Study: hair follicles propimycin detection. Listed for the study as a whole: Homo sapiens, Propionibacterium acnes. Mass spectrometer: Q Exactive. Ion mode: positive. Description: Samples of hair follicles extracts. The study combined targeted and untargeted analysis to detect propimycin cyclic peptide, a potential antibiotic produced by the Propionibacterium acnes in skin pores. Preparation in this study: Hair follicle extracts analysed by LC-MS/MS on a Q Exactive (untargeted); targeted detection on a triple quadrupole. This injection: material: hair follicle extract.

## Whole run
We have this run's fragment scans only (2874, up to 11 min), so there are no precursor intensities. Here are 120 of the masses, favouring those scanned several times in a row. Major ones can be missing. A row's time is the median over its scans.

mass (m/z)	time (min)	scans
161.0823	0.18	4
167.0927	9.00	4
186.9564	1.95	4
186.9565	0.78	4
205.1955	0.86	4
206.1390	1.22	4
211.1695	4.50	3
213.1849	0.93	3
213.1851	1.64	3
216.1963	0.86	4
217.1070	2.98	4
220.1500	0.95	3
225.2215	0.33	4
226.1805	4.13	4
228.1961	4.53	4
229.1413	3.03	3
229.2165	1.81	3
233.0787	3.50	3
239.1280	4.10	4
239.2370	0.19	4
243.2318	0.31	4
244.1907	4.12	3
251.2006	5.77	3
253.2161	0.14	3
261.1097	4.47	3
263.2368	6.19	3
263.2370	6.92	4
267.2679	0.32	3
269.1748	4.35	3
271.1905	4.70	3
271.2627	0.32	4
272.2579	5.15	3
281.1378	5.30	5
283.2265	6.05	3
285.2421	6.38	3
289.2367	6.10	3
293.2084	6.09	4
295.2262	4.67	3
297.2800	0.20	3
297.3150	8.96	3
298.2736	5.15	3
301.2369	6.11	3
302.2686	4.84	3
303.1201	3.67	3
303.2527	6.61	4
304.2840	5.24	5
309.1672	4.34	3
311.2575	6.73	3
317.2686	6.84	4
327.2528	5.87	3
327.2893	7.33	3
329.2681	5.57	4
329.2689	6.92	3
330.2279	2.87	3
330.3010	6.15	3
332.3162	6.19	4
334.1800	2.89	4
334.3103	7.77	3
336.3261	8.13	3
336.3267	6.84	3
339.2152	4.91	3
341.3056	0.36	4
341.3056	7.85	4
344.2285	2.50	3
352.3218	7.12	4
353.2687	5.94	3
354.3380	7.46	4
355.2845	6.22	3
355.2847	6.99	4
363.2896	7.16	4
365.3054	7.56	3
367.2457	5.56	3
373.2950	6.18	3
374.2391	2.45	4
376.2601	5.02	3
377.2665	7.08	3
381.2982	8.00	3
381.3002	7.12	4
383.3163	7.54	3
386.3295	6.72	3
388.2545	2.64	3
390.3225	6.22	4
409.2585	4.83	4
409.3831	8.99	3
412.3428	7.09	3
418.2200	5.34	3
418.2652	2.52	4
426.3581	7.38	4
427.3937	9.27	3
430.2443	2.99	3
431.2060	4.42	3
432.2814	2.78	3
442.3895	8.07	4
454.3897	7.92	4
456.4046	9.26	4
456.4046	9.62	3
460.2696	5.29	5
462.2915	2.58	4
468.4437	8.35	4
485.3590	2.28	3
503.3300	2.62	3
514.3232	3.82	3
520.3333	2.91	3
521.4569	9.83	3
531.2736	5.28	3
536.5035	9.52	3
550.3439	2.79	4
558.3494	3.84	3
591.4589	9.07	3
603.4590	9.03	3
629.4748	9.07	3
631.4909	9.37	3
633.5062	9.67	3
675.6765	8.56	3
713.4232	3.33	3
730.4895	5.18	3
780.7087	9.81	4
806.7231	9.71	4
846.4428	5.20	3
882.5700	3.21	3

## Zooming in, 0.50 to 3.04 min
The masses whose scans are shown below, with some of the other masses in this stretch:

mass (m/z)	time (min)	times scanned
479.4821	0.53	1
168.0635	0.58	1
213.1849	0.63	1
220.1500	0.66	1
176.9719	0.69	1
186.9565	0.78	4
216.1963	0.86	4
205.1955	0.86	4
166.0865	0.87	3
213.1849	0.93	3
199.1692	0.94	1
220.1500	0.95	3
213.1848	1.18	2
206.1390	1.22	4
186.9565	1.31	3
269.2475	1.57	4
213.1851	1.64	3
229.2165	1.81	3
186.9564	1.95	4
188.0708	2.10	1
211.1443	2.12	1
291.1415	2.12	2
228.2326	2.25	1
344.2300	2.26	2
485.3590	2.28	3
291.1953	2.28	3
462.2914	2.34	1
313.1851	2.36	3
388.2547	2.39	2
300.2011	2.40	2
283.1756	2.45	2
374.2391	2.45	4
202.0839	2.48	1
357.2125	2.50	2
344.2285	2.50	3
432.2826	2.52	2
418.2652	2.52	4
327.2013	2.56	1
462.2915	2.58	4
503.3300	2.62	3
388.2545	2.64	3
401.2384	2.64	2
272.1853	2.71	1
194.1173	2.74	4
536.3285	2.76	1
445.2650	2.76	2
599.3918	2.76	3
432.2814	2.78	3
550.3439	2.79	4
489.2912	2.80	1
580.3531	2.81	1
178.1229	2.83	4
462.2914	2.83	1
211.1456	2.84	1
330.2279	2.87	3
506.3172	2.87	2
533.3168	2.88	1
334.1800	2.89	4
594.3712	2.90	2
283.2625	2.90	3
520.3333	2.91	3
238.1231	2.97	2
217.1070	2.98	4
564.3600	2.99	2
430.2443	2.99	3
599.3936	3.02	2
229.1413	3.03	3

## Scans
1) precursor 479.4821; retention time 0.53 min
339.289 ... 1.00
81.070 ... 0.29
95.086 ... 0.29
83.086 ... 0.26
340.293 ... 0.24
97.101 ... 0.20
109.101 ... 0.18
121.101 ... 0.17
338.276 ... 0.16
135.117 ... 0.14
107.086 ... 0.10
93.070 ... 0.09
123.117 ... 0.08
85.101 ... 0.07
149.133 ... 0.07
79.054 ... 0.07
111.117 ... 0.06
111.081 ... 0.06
Small ions: 111.117 C8H15+, 111.081 C7H11O+, 109.101 C8H13+, 107.086 C8H11+, 97.101 C7H13+, 95.086 C7H11+, 93.070 C7H9+, 85.101 C6H13+, 83.086 C6H11+, 81.070 C6H9+, 79.054 C6H7+.

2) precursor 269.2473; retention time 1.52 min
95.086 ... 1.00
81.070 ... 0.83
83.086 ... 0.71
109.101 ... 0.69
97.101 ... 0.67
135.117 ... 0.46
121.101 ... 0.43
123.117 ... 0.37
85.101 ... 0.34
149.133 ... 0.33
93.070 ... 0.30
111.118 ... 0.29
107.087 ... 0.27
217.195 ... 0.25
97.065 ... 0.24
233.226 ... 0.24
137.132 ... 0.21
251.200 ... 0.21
Likely formula C17H32O2 ([M+H]+, ion C17H33O2+).
Peak formulas, by exact mass: m/z 81.070 C6H9+; m/z 83.086 C6H11+; m/z 85.101 C6H13+; m/z 93.070 C7H9+; m/z 95.086 C7H11+; m/z 97.065 C6H9O+; m/z 97.101 C7H13+; m/z 109.101 C8H13+; m/z 137.132 C10H17+; m/z 217.195 C16H25+; m/z 233.226 C17H29+

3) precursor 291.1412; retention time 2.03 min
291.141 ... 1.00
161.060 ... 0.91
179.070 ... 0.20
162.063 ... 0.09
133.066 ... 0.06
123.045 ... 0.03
Ion formula probably C11H24NaO7+. Another ion of the same compound would help confirm this.

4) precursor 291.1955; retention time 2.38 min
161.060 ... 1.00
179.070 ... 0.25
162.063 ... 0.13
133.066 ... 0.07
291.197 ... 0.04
Ion formula probably C18H27O3+. The call may need more than this one scan.
Peak formulas, by exact mass: m/z 161.060 C10H9O2+; m/z 179.070 C10H11O3+; m/z 291.197 C18H27O3+ precursor

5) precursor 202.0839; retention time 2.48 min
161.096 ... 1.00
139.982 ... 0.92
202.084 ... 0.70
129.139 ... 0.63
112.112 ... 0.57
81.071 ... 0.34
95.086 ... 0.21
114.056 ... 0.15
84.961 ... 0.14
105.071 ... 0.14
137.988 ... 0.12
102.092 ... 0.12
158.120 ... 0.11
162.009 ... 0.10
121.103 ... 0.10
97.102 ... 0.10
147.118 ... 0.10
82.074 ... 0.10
Small ions: 114.056 C5H8NO2+, 95.086 C7H11+, 81.071 C6H9+.

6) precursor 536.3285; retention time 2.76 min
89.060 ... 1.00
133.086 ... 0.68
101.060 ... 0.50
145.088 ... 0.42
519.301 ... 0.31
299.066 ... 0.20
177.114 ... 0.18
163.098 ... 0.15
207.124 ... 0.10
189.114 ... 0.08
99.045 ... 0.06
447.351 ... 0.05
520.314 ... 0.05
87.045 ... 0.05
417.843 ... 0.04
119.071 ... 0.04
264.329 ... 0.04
The ion is C22H50NO13+.
Peak formulas, by exact mass: m/z 87.045 C4H7O2+; m/z 89.060 C4H9O2+; m/z 99.045 C5H7O2+; m/z 101.060 C5H9O2+; m/z 119.071 C5H11O3+; m/z 133.086 C6H13O3+; m/z 163.098 C10H13NO+•; m/z 177.114 C11H15NO+•; m/z 207.124 C12H17NO2+•; m/z 519.301 C22H47O13+

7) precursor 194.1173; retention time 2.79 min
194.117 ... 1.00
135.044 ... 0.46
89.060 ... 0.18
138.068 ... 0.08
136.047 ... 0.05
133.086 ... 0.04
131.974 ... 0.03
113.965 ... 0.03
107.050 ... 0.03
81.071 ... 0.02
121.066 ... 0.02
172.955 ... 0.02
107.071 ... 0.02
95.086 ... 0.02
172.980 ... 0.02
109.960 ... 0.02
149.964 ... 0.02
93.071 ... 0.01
The ion is C11H16NO2+.
Peak formulas, by exact mass: m/z 81.071 C6H9+; m/z 135.044 C8H7O2+; m/z 138.068 C8H10O2+•; m/z 194.117 C11H16NO2+ precursor

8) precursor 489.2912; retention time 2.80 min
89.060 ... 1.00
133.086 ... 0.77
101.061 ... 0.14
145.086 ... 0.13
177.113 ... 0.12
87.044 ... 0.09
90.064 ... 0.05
The ion is C21H45O12+.
Peak formulas, by exact mass: m/z 87.044 C4H7O2+; m/z 89.060 C4H9O2+; m/z 133.086 C6H13O3+; m/z 145.086 C7H13O3+; m/z 177.113 C8H17O4+

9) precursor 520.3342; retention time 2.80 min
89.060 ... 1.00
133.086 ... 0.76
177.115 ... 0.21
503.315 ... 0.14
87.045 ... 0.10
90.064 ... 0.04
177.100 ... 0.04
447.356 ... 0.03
The ion is C22H50NO12+. Class: Organooxygen compounds.
Peak formulas, by exact mass: m/z 87.045 C4H7O2+; m/z 89.060 C4H9O2+; m/z 133.086 C6H13O3+; m/z 177.115 C11H15NO+•

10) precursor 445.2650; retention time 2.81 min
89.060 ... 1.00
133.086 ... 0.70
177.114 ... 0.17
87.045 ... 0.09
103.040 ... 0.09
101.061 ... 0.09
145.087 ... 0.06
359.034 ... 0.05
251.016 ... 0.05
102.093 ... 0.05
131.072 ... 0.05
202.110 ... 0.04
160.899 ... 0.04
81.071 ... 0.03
Likely formula C19H40O11 ([M+H]+, ion C19H41O11+). Class: Glycerolipids.
Peak formulas, by exact mass: m/z 87.045 C4H7O2+; m/z 89.060 C4H9O2+; m/z 101.061 C5H9O2+; m/z 103.040 C4H7O3+; m/z 133.086 C6H13O3+

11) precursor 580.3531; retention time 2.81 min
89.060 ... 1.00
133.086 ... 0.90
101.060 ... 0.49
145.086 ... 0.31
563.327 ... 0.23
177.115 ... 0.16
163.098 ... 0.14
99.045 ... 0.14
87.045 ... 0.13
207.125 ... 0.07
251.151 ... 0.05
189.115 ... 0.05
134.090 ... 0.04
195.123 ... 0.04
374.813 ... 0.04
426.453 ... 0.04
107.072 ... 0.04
Likely formula C24H50O14 ([M+NH4]+, ion C24H54NO14+).
Peak formulas, by exact mass: m/z 87.045 C4H7O2+; m/z 89.060 C4H9O2+; m/z 99.045 C5H7O2+; m/z 101.060 C5H9O2+; m/z 133.086 C6H13O3+; m/z 145.086 C7H13O3+; m/z 177.115 C11H15NO+•; m/z 195.123 C8H19O5+; m/z 563.327 C24H51O14+
Candidates for C24H50O14 [M+NH4]+, with the chance of each: OCCOCCOCCOCCOCC(O)COCCOCC(O)COCCOCCOCCOCCO (in silico) (0.12); none of these (0.88)

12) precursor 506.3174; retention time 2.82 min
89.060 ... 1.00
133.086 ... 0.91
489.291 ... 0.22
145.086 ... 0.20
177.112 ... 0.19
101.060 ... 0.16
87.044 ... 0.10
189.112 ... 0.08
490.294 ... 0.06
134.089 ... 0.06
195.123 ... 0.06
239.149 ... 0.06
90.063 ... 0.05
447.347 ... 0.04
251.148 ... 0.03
Level 3: related to the [M+NH4]+ ion of dodecaethylene glycol, OCCOCCOCCOCCOCCOCCOCCOCCOCCOCCOCCOCCO, with -C3H6O (-58.0419 Da). So [M+NH4]+ of C21H44O12. The link is tentative.
Peak formulas, by exact mass: m/z 87.044 C4H7O2+; m/z 89.060 C4H9O2+; m/z 133.086 C6H13O3+; m/z 177.112 C8H17O4+; m/z 251.148 C11H23O6+; m/z 489.291 C21H45O12+

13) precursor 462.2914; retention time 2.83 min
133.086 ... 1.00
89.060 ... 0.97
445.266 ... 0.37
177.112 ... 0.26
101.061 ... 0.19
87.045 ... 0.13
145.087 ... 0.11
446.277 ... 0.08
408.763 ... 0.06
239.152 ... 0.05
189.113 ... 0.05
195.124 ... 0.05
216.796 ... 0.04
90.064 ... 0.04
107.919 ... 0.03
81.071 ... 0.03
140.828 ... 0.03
Comes out with scan 10, and the two masses fit one molecule, C19H40O11, as [M+H]+ there and [M+NH4]+ here. The ion is then C19H44NO11+.
Peak formulas, by exact mass: m/z 87.045 C4H7O2+; m/z 89.060 C4H9O2+; m/z 133.086 C6H13O3+; m/z 145.087 C7H13O3+; m/z 177.112 C8H17O4+; m/z 189.113 C9H17O4+; m/z 445.266 C19H41O11+
Candidates for C19H40O11 [M+NH4]+, with the chance of each: OCCOCCOCCOCCOCC(O)COCCOCCOCCOCCO (in silico) (0.06); OCCOCCOCCOCCOCCOCC(O)COCCOCCOCCO (in silico) (0.05); none of these (0.89)

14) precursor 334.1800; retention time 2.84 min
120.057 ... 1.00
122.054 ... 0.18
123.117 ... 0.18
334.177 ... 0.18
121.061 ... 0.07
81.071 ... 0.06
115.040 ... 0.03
Likely formula C16H28ClNO4 ([M+H]+, ion C16H29ClNO4+).
Peak formulas, by exact mass: m/z 81.071 C6H9+; m/z 120.057 C5H11ClN+; m/z 334.177 C16H29ClNO4+ precursor
Candidates for C16H28ClNO4 [M+H]+, with the chance of each: CC1(C)CC(OC(=O)CCCC(=O)O)CC(C)(C)N1CCCl (in silico) (0.14); none of these (0.86)

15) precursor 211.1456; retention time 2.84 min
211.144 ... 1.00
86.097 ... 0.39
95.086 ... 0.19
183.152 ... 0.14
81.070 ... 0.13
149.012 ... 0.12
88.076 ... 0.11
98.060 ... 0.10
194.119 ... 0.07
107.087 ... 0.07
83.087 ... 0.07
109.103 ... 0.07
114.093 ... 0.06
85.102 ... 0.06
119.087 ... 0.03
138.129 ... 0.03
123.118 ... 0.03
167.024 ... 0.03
Likely formula C11H18N2O2 ([M+H]+, ion C11H19N2O2+).
Peak formulas, by exact mass: m/z 81.070 C6H9+; m/z 83.087 C6H11+; m/z 85.102 C6H13+; m/z 86.097 C5H12N+; m/z 88.076 C4H10NO+; m/z 95.086 C7H11+; m/z 98.060 C5H8NO+; m/z 138.129 C9H16N+; m/z 211.144 C11H19N2O2+ precursor
Candidates for C11H18N2O2 [M+H]+, with the chance of each: Cyclo(proline-leucine), CC(C)CC1NC(=O)C2CCCN2C1=O (0.15); none of these (0.85)

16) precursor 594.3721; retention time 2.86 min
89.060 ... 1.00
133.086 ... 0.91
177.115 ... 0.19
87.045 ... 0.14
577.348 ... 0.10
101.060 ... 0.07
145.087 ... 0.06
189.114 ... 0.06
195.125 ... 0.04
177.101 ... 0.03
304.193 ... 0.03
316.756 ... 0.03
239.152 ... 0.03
Likely formula C25H52O14 ([M+NH4]+, ion C25H56NO14+). Class: Glycerolipids.
Peak formulas, by exact mass: m/z 87.045 C4H7O2+; m/z 89.060 C4H9O2+; m/z 101.060 C5H9O2+; m/z 133.086 C6H13O3+; m/z 145.087 C7H13O3+; m/z 177.115 C11H15NO+•
Candidates for C25H52O14 [M+NH4]+, with the chance of each: OCCOCCOCCOCCOCCOCCOCC(O)COCCOCCOCCOCCOCCO (in silico) (0.07); OCCOCCOCCOCCOCCOCCOCCOCCOCCOCCOCCOCC(O)CO (in silico) (0.05); COC(O)COCCOCCOCCOCCOCCOCCOCCOCCOCCOCCOCCO (0.04); OCCOCCOCCOCCOCCOCCOCCOCC(O)COCCOCCOCCOCCO (in silico) (0.03); none of these (0.81)

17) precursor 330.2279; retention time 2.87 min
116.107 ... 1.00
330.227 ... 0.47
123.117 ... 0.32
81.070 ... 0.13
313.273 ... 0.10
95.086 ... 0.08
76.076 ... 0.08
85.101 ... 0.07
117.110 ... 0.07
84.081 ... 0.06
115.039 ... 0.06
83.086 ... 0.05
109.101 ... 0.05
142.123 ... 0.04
Likely formula C17H31NO5 ([M+H]+, ion C17H32NO5+). Class: Fatty Acyls.
Peak formulas, by exact mass: m/z 76.076 C3H10NO+; m/z 81.070 C6H9+; m/z 83.086 C6H11+; m/z 84.081 C5H10N+; m/z 85.101 C6H13+; m/z 95.086 C7H11+; m/z 109.101 C8H13+; m/z 115.039 C5H7O3+; m/z 116.107 C6H14NO+; m/z 142.123 C8H16NO+; m/z 330.227 C17H32NO5+ precursor
Candidates for C17H31NO5 [M+H]+, with the chance of each: COCCN1C(C)(C)CC(OC(=O)CCCC(=O)O)CC1(C)C (in silico) (0.09); COCCN1C(C)(C)CC(OC(=O)CCC(=O)OC)CC1(C)C (in silico) (0.06); none of these (0.85)

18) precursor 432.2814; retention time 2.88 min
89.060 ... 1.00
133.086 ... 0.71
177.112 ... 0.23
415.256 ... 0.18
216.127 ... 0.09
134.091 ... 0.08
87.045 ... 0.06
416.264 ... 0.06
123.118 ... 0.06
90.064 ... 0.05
[M+NH4]+ of C18H38O10, probably Nonaethylene glycol, OCCOCCOCCOCCOCCOCCOCCOCCOCCO. Class: Organooxygen compounds.
Peak formulas, by exact mass: m/z 87.045 C4H7O2+; m/z 89.060 C4H9O2+ (*CCOCCO); m/z 133.086 C6H13O3+ (*CCOCCOCCO); m/z 177.112 C8H17O4+ (*CCOCCOCCOCCO); m/z 415.256 C18H39O10+
Candidates for C18H38O10 [M+NH4]+, with the chance of each: Nonaethylene glycol, OCCOCCOCCOCCOCCOCCOCCOCCOCCO (0.85); none of these (0.15)

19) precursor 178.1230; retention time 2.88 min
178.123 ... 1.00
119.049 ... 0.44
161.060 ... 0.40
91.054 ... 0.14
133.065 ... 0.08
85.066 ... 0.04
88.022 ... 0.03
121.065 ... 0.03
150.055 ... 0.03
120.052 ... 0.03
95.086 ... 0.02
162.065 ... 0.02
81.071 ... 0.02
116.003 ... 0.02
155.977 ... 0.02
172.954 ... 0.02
The ion is C11H16NO+.
Peak formulas, by exact mass: m/z 85.066 C5H9O+; m/z 91.054 C7H7+; m/z 95.086 C7H11+; m/z 119.049 C8H7O+; m/z 121.065 C8H9O+; m/z 133.065 C9H9O+; m/z 178.123 C11H16NO+ precursor

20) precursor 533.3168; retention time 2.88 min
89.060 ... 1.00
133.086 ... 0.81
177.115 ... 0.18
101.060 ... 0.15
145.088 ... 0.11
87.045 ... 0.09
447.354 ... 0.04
Tentatively OCCOCCOCCOCC(COCCOCCO)(COCCOCCO)COCCOCCO or a related isomer (C23H48O13, [M+H]+).
Peak formulas, by exact mass: m/z 87.045 C4H7O2+; m/z 89.060 C4H9O2+; m/z 101.060 C5H9O2+; m/z 133.086 C6H13O3+

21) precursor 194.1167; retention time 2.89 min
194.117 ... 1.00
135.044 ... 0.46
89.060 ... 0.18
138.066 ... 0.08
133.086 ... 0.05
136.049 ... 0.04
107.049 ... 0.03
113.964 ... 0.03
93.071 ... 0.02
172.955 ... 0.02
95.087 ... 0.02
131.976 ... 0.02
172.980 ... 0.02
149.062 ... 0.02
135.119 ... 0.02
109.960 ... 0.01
The ion is C11H16NO2+.
Peak formulas, by exact mass: m/z 107.049 C7H7O+; m/z 135.044 C8H7O2+; m/z 194.117 C11H16NO2+ precursor

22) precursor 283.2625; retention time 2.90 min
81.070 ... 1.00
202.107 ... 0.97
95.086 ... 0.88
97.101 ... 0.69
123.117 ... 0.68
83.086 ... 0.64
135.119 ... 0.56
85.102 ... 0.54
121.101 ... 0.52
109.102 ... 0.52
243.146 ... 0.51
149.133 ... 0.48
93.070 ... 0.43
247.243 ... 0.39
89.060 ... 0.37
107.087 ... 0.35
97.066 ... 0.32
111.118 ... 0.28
The ion is C18H35O2+.
Peak formulas, by exact mass: m/z 81.070 C6H9+; m/z 83.086 C6H11+; m/z 85.102 C6H13+; m/z 93.070 C7H9+; m/z 95.086 C7H11+; m/z 97.066 C6H9O+; m/z 97.101 C7H13+; m/z 247.243 C18H31+

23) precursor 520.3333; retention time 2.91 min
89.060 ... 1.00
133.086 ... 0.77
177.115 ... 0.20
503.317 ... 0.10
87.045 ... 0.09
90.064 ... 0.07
Level 2: undecaethylene glycol | C22H46O12 | [M+NH4]+ | O(CCOCCOCCO)CCOCCOCCOCCOCCOCCOCCOCCO Regioisomers cannot be ruled out by MS2. Belongs to Organic oxygen compounds / Organooxygen compounds.
Peak formulas, by exact mass: m/z 87.045 C4H7O2+; m/z 89.060 C4H9O2+ (*CCOCCO); m/z 133.086 C6H13O3+ (*CCOCCOCCO); m/z 177.115 C11H15NO+•

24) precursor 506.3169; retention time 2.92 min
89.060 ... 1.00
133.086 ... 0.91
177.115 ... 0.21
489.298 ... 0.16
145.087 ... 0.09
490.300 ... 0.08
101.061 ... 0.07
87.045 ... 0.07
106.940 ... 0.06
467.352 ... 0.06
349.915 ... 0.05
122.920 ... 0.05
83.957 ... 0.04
The ion is C21H48NO12+.
Peak formulas, by exact mass: m/z 87.045 C4H7O2+; m/z 89.060 C4H9O2+; m/z 101.061 C5H9O2+; m/z 133.086 C6H13O3+; m/z 177.115 C11H15NO+•

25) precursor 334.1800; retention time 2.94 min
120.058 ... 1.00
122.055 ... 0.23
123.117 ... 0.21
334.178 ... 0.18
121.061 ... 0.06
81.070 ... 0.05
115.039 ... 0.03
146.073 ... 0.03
Likely formula C16H28ClNO4 ([M+H]+, ion C16H29ClNO4+).
Peak formulas, by exact mass: m/z 81.070 C6H9+; m/z 120.058 C5H11ClN+; m/z 334.178 C16H29ClNO4+ precursor
Candidates for C16H28ClNO4 [M+H]+, with the chance of each: CC1(C)CC(OC(=O)CCCC(=O)O)CC(C)(C)N1CCCl (in silico) (0.14); none of these (0.86)

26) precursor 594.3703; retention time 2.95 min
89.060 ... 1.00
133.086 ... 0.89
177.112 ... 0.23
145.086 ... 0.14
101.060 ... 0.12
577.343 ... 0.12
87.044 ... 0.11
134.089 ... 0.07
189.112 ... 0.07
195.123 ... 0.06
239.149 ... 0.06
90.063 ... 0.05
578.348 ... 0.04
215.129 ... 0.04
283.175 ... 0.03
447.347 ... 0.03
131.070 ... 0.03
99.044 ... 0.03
Level 3: related to the [M+NH4]+ ion of dodecaethylene glycol, OCCOCCOCCOCCOCCOCCOCCOCCOCCOCCOCCOCCO, with +CH2O (+30.0106 Da). Formula C25H52O14, [M+NH4]+. The formula is firmer than the structure.
Peak formulas, by exact mass: m/z 87.044 C4H7O2+; m/z 89.060 C4H9O2+; m/z 131.070 C6H11O3+; m/z 133.086 C6H13O3+; m/z 177.112 C8H17O4+; m/z 577.343 C25H53O14+

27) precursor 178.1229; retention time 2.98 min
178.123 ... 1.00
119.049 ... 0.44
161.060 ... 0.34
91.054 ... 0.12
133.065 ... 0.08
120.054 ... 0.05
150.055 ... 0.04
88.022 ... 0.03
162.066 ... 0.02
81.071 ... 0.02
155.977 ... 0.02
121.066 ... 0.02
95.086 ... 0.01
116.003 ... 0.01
The ion is C11H16NO+.
Peak formulas, by exact mass: m/z 91.054 C7H7+; m/z 119.049 C8H7O+; m/z 133.065 C9H9O+; m/z 178.123 C11H16NO+ precursor

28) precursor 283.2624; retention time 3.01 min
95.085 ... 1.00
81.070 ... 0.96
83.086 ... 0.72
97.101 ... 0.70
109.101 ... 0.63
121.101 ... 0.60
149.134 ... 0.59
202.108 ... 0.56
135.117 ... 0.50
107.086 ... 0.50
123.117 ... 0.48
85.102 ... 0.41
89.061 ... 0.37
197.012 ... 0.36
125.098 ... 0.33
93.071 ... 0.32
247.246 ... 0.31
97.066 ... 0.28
The ion is C18H35O2+.
Peak formulas, by exact mass: m/z 81.070 C6H9+; m/z 83.086 C6H11+; m/z 85.102 C6H13+; m/z 93.071 C7H9+; m/z 95.085 C7H11+; m/z 97.101 C7H13+; m/z 107.086 C8H11+; m/z 109.101 C8H13+

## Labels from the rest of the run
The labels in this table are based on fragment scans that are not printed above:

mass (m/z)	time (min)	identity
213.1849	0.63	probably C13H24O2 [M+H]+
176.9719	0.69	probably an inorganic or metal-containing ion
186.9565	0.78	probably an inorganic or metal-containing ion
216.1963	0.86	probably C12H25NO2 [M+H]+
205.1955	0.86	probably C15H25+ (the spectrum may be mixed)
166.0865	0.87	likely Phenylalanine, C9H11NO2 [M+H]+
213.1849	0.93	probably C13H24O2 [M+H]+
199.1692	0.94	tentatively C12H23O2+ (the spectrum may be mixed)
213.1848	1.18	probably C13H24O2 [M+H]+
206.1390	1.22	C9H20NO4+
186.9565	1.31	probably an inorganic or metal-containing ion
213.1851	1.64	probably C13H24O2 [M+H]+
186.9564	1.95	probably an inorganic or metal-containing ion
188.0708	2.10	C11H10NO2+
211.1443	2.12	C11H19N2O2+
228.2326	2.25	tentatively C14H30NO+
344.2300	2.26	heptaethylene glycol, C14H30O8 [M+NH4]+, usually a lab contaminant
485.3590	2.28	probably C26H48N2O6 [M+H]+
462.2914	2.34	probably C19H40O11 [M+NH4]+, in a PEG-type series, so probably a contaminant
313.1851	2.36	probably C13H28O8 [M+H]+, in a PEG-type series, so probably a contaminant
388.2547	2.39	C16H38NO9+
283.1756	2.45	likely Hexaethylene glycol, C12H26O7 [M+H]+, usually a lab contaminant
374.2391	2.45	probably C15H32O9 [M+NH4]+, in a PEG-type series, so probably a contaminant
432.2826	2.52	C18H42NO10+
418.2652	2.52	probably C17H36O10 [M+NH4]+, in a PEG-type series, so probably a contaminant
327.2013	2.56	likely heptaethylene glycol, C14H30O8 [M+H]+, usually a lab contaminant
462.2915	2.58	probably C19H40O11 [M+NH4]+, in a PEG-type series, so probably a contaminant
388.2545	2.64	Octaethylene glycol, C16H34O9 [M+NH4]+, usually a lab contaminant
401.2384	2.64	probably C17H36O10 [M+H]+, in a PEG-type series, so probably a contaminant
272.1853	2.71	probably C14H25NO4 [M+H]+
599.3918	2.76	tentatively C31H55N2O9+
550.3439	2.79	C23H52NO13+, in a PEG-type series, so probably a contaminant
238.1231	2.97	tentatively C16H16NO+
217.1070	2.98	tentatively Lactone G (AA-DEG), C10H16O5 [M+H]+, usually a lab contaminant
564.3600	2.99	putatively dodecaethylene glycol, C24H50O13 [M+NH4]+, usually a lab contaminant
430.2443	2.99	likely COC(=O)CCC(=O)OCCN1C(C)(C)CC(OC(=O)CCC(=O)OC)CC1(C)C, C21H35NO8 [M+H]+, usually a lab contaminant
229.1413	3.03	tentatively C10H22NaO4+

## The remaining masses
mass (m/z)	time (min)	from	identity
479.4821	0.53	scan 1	not assigned
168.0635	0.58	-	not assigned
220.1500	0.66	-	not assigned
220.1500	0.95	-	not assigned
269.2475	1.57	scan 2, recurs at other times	probably C17H32O2 [M+H]+ (perhaps background, or a peak's tail)
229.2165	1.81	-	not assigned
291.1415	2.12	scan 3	tentatively C11H24NaO7+
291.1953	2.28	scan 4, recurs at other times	tentatively C18H27O3+ (perhaps background, or a peak's tail)
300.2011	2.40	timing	probably [M+NH4]+ of the molecule that gives 283.1756 (likely Hexaethylene glycol), usually a lab contaminant
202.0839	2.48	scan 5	not assigned
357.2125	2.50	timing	probably [M+H]+ of the molecule that gives 374.2391 (C15H32O9), in a PEG-type series, so probably a contaminant
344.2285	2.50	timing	probably [M+NH4]+ of the molecule that gives 327.2013 (likely heptaethylene glycol), usually a lab contaminant
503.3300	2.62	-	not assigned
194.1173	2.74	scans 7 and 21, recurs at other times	C11H16NO2+ (perhaps background, or a peak's tail)
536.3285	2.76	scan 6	C22H50NO13+
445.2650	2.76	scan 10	probably C19H40O11 [M+H]+, in a PEG-type series, so probably a contaminant
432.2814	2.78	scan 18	likely Nonaethylene glycol, C18H38O10 [M+NH4]+, usually a lab contaminant
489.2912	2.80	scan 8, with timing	probably [M+H]+ of the molecule that gives 506.3172 (C21H44O12), in a PEG-type series, so probably a contaminant
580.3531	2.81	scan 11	probably C24H50O14 [M+NH4]+
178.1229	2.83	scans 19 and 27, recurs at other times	C11H16NO+ (perhaps background, or a peak's tail)
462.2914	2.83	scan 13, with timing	probably [M+NH4]+ of the molecule that gives 445.2650 (C19H40O11), in a PEG-type series, so probably a contaminant
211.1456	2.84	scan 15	probably C11H18N2O2 [M+H]+
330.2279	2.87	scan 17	probably C17H31NO5 [M+H]+
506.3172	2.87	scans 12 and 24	probably C21H44O12 [M+NH4]+, in a PEG-type series, so probably a contaminant
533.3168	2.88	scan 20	tentatively OCCOCCOCCOCC(COCCOCCO)(COCCOCCO)COCCOCCO or an isomer, C23H48O13 [M+H]+, usually a lab contaminant
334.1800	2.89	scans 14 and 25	probably C16H28ClNO4 [M+H]+
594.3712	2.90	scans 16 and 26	probably C25H52O14 [M+NH4]+, in a PEG-type series, so probably a contaminant
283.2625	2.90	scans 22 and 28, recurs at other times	C18H35O2+ (perhaps background, or a peak's tail)
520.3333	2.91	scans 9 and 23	putatively undecaethylene glycol, C22H46O12 [M+NH4]+, usually a lab contaminant
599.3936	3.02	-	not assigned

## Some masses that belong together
- At 2.45 min, 2 masses probably come from one molecule, likely Hexaethylene glycol (C12H26O7), usually a lab contaminant: 283.1756 [M+H]+ and 300.2011 [M+NH4]+.
- At 2.45 min, 2 masses probably come from one molecule, C15H32O9, in a PEG-type series, so probably a contaminant: 374.2391 [M+NH4]+ and 357.2125 [M+H]+.
- At 2.56 min, 2 masses probably come from one molecule, likely heptaethylene glycol (C14H30O8), usually a lab contaminant: 327.2013 [M+H]+ and 344.2285 [M+NH4]+.
- At 2.76 min, 2 masses probably come from one molecule, C19H40O11, in a PEG-type series, so probably a contaminant: 445.2650 [M+H]+ and 462.2914 [M+NH4]+.
- At 2.87 min, 2 masses probably come from one molecule, C21H44O12, in a PEG-type series, so probably a contaminant: 506.3172 [M+NH4]+ and 489.2912 [M+H]+.